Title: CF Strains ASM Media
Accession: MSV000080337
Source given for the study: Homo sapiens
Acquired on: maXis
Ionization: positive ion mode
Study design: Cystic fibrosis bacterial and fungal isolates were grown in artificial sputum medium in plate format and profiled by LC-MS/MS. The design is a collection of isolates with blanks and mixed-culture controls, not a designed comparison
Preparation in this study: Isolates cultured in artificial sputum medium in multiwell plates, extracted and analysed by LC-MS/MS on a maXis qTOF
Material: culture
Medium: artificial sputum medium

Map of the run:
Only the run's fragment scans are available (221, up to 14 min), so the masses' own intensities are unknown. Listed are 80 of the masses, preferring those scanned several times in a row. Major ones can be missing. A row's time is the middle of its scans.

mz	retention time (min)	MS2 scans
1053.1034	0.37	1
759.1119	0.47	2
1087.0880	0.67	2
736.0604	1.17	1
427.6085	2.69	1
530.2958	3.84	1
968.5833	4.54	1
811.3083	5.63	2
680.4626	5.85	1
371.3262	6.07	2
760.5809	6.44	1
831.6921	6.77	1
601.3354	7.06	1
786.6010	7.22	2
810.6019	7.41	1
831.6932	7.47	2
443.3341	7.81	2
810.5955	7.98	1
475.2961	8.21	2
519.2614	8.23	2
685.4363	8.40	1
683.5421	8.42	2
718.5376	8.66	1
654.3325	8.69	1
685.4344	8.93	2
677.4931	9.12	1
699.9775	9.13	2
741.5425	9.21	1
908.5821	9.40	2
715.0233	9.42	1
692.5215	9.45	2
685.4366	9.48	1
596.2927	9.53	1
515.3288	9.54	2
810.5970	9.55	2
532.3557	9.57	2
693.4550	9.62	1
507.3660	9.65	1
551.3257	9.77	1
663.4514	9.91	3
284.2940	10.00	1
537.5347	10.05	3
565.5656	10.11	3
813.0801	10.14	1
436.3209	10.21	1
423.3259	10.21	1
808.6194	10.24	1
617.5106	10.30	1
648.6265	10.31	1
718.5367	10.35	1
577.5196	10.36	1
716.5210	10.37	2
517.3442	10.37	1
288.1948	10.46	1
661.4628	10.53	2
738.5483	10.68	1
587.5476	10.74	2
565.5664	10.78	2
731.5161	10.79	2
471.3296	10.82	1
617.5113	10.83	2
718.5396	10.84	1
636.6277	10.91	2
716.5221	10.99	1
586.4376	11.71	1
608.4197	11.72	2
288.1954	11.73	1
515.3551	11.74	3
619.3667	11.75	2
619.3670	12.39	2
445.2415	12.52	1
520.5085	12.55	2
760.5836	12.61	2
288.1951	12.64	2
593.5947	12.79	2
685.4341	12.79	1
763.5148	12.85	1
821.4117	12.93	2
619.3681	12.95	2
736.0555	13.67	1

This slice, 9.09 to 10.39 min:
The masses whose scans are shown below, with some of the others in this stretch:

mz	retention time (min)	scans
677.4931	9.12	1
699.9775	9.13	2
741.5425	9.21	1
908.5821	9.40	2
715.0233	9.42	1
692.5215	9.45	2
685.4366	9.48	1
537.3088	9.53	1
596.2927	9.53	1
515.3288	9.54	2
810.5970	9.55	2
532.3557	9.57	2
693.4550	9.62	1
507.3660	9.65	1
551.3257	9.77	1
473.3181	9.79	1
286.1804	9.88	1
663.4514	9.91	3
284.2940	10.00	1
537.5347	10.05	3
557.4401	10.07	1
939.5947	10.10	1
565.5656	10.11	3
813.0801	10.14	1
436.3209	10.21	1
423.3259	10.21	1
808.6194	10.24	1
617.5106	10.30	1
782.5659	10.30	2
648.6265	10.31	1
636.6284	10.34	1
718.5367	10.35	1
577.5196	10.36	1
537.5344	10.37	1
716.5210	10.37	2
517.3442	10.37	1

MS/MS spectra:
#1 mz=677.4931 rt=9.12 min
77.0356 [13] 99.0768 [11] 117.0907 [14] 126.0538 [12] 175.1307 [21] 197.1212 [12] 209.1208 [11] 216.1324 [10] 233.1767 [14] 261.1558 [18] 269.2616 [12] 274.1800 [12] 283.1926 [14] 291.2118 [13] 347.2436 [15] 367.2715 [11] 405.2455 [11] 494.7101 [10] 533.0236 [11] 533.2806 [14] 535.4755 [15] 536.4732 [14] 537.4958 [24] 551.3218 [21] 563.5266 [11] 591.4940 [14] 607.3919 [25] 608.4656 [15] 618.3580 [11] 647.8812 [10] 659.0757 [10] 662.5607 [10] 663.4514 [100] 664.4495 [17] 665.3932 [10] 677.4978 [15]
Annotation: Neutral losses: C3H2O3 to 591.4940, C2H8NO4P to 536.4732.

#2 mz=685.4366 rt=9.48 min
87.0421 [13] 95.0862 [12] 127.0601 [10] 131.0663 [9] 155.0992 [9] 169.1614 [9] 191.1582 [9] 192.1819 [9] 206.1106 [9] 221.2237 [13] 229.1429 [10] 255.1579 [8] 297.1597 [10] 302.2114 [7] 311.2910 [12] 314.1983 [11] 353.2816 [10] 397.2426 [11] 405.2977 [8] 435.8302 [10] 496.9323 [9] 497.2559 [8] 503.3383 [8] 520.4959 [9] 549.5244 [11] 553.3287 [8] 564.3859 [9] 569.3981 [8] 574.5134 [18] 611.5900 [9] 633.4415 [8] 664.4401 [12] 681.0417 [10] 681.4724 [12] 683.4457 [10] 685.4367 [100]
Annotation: Composition C42H63NaO4P+; not identified further. This ion alone may not settle the call.

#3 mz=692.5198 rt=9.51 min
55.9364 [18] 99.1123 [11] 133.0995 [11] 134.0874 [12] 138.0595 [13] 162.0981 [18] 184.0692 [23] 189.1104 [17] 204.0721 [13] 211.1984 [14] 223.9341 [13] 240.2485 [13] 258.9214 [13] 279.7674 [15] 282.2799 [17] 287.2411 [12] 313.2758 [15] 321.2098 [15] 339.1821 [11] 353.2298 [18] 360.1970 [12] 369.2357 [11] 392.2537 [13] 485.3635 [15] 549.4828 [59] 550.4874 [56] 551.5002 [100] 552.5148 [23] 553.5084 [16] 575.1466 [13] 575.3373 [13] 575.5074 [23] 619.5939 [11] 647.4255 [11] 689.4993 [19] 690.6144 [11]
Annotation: Ion formula probably C37H75NO8P+. Confidence 0.90. Likely class: Glycerophospholipids.

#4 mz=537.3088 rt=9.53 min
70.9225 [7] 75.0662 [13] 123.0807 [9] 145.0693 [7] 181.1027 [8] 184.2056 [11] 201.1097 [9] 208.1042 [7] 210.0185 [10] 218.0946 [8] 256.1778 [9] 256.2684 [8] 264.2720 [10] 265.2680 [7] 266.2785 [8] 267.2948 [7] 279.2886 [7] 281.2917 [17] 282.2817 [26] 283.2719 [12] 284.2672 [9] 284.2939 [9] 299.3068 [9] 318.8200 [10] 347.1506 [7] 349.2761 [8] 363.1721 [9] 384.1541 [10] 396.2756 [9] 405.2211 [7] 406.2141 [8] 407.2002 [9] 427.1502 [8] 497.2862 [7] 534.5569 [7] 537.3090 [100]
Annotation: Ion formula probably C31H47NaO4P+. This ion alone may not settle the call.

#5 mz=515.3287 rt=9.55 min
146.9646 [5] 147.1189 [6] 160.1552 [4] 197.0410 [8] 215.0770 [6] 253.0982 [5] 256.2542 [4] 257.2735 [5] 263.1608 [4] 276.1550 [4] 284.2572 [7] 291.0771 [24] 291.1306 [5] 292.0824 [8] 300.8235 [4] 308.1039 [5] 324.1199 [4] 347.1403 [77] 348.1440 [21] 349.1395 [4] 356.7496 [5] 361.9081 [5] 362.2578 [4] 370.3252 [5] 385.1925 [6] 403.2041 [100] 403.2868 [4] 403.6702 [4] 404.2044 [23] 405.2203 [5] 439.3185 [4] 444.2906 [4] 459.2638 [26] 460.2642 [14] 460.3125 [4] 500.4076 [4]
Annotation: Ion C31H48O4P+, likely [M+H]+ of C31H47O4P; structure open. Confidence 0.85.
Candidates for C31H47O4P [M+H]+, with the chance of each: CC(=O)CP(=O)(Oc1ccc(C(C)(C)C)cc1C(C)(C)C)Oc1ccc(C(C)(C)C)cc1C(C)(C)C (in silico) (0.06); CC(C)(C)c1cc2c(c(C(C)(C)C)c1)OP(=O)(O)Oc1c(cc(C(C)(C)C)cc1C(C)(C)C)CCC2 (0.06); none of these (0.88)

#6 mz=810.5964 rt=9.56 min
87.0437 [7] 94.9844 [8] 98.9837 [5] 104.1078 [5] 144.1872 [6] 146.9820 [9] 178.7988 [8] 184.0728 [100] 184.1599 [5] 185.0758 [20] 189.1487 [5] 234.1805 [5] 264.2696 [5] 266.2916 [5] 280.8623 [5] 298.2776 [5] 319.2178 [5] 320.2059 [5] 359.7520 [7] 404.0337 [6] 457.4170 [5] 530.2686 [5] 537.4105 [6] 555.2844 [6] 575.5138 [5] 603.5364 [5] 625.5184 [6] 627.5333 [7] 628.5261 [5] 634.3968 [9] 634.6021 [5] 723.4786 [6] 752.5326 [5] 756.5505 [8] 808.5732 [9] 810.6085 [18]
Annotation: Likely the lipid PC 38:4 (C46H84NO8P, [M+H]+). Confidence 0.75.

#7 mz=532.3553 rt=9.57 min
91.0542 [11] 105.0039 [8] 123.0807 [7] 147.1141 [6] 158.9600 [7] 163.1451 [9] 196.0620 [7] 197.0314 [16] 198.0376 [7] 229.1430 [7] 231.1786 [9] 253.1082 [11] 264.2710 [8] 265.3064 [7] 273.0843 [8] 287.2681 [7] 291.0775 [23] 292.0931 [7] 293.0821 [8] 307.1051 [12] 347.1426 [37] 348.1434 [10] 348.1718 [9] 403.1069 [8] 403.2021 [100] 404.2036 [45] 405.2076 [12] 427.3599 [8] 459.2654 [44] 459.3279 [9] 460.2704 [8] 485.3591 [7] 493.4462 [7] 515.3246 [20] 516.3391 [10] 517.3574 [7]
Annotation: Comes out with scan 5, and together they fit one molecule, C31H47O4P, as [M+H]+ there and [M+NH4]+ here. Going by this scan only: Ion formula probably C33H46N3O3+. A better scan would help confirm this. Confidence 0.81.

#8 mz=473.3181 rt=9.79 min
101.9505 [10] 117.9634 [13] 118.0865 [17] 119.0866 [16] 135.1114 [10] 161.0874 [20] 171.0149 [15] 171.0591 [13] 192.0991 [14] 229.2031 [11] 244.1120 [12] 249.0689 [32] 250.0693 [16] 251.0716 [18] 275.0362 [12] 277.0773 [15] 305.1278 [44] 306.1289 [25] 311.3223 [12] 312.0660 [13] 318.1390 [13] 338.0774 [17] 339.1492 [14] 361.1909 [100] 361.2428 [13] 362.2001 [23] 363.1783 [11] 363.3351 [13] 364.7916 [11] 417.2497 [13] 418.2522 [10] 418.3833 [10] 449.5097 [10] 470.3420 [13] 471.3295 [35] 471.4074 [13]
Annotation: Composition C29H46O3P+; not identified further. A better scan would help confirm this. Some main peaks are unassigned, so the spectrum may be mixed.

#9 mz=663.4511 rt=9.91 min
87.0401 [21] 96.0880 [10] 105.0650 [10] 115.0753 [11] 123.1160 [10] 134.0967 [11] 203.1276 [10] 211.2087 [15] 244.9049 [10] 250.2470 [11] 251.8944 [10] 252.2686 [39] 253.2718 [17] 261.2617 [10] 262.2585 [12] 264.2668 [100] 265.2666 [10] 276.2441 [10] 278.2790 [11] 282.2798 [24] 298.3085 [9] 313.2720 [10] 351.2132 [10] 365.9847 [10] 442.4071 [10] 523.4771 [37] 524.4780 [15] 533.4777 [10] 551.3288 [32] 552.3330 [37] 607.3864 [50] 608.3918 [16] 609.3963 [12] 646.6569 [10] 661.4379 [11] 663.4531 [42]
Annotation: Composition C42H64O4P+; not identified further. A better scan would help confirm this. Some main peaks are unassigned, so the spectrum may be mixed.

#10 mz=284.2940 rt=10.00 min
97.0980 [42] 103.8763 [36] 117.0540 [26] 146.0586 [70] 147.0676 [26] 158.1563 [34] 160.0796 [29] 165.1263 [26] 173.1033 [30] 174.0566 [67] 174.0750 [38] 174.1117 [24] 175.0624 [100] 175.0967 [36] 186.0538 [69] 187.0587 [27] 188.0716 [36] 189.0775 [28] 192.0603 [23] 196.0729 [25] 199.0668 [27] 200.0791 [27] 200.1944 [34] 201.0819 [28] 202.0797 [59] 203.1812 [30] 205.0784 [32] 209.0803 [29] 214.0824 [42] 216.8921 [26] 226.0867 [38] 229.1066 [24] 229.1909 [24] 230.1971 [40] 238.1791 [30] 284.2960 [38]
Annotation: Ion formula probably C18H38NO+. A better scan would help confirm this. Some main peaks are unassigned, so the spectrum may be mixed.

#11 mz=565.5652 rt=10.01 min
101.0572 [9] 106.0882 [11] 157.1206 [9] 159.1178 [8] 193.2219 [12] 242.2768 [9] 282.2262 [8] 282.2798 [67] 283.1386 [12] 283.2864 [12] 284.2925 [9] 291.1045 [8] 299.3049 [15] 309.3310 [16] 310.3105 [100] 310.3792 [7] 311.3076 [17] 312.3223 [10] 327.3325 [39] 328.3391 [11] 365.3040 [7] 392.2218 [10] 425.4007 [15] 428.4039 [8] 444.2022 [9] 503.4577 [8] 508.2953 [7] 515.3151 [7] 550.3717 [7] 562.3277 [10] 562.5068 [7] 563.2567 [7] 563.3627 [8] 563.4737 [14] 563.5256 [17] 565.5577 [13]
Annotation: Ion C36H73N2O2+, likely [M+H]+ of C36H72N2O2; structure open. Confidence 0.75.
Candidates for C36H72N2O2 [M+H]+, with the chance of each: N-[2-(hexadecanoylamino)ethyl]octadecanamide, CCCCCCCCCCCCCCCCCC(=O)NCCNC(=O)CCCCCCCCCCCCCCC (0.29); N-[4-(hexadecanoylamino)butyl]hexadecanamide, CCCCCCCCCCCCCCCC(=O)NCCCCNC(=O)CCCCCCCCCCCCCCC (0.21); none of these (0.50)

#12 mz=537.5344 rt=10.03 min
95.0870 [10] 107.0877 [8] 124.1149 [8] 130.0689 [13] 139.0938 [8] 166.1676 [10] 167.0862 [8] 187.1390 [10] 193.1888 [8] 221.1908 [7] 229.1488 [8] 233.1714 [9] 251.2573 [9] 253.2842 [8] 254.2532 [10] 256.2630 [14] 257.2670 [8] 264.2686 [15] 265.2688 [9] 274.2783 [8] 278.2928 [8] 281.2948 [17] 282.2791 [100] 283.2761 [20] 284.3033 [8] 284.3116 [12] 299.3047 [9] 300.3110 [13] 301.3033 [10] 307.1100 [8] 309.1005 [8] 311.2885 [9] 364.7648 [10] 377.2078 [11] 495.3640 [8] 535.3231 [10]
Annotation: Ion formula probably C34H69N2O2+. A better scan would help confirm this. Confidence 0.80.
Candidates for C34H68N2O2 [M+H]+, with the chance of each: N-[2-(hexadecanoylamino)ethyl]hexadecanamide, CCCCCCCCCCCCCCCC(=O)NCCNC(=O)CCCCCCCCCCCCCCC (0.28); 2-hexyl-N-[2-(2-hexyldecanoylamino)ethyl]decanamide, CCCCCCCCC(CCCCCC)C(=O)NCCNC(=O)C(CCCCCC)CCCCCCCC (0.04); none of these (0.68)

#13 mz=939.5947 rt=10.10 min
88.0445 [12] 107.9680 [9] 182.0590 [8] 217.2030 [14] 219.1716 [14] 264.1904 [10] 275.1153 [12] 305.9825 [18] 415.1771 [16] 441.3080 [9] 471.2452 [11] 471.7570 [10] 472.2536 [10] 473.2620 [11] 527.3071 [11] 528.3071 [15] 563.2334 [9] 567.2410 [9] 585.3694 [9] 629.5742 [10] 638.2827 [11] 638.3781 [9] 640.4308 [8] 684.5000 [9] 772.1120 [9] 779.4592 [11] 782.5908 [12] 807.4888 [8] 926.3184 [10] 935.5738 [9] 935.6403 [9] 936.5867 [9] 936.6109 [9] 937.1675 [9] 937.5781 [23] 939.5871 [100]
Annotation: Ion formula probably C56H84NaO10+. This ion alone may not settle the call.

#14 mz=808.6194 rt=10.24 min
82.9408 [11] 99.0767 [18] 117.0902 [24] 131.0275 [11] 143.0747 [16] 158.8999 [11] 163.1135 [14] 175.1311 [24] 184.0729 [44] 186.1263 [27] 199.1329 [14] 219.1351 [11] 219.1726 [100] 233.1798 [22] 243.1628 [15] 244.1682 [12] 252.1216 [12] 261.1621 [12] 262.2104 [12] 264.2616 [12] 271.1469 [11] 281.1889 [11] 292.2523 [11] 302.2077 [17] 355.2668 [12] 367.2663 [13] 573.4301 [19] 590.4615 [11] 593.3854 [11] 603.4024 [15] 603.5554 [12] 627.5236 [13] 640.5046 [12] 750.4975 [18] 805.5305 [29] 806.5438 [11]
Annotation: Ion formula probably C45H88NNaO7P+. This ion alone may not settle the call. Confidence 0.52.

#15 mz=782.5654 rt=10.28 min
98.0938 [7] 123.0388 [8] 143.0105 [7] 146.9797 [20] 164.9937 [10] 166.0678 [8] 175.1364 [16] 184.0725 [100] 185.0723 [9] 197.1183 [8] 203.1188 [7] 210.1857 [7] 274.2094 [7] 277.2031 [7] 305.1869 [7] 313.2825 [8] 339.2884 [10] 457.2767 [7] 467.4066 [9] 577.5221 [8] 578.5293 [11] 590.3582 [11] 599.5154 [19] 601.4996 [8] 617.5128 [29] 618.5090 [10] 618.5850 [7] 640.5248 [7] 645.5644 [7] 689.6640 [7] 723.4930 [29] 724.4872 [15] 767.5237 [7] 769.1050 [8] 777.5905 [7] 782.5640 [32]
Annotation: A weak lead: PC 36:4, C44H80NO8P, [M+H]+. Confidence 0.55.

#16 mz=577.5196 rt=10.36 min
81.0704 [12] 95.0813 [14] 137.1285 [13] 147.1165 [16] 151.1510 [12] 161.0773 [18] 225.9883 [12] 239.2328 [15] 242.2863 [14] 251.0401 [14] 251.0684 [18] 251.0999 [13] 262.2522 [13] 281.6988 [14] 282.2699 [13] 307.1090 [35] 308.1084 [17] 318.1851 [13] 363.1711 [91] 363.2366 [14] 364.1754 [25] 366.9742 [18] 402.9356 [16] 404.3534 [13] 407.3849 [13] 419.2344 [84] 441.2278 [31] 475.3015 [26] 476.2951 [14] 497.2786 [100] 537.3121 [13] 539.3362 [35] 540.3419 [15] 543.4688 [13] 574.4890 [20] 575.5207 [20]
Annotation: Ion formula probably C37H69O4+. Some main peaks are unassigned, so the spectrum may be mixed.

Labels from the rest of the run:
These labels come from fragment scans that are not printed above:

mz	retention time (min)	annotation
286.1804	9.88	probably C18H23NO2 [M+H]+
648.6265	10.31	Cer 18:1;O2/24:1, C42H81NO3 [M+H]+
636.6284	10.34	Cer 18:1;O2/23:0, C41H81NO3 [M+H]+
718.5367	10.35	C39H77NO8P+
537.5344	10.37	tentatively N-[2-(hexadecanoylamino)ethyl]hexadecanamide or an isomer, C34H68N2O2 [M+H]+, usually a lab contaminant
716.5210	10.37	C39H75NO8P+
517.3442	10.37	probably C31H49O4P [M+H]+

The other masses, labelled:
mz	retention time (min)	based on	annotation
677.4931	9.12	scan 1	unassigned
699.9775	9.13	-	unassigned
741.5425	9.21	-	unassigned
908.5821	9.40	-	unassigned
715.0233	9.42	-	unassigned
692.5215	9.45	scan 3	tentatively C37H75NO8P+
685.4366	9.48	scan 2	probably C42H63NaO4P+
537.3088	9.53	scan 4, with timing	probably [M+Na]+ of the molecule that gives 515.3288 (C31H47O4P)
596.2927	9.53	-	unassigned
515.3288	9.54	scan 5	probably C31H47O4P [M+H]+
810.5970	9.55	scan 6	likely PC 38:4, C46H84NO8P [M+H]+
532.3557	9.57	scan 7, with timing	tentatively C33H46N3O3+, though it may just be [M+NH4]+ of the molecule that gives 515.3288 (C31H47O4P)
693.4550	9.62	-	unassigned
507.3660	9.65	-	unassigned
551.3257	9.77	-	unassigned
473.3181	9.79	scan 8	probably C29H46O3P+ (the spectrum may be mixed)
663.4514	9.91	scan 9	probably C42H64O4P+ (the spectrum may be mixed)
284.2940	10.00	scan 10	tentatively C18H38NO+ (the spectrum may be mixed)
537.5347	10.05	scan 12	tentatively C34H69N2O2+
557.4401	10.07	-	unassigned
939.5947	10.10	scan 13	tentatively C56H84NaO10+
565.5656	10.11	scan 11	probably C36H72N2O2 [M+H]+
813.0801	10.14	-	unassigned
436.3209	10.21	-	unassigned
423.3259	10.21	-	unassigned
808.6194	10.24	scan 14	tentatively C45H88NNaO7P+
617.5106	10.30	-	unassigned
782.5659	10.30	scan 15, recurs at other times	tentatively PC 36:4, C44H80NO8P [M+H]+ (perhaps background, or a peak's tail)
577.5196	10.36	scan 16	tentatively C37H69O4+ (the spectrum may be mixed)

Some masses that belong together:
- At 9.54 min, 2 masses probably come from one molecule, C31H47O4P: 515.3288 [M+H]+ and 537.3088 [M+Na]+.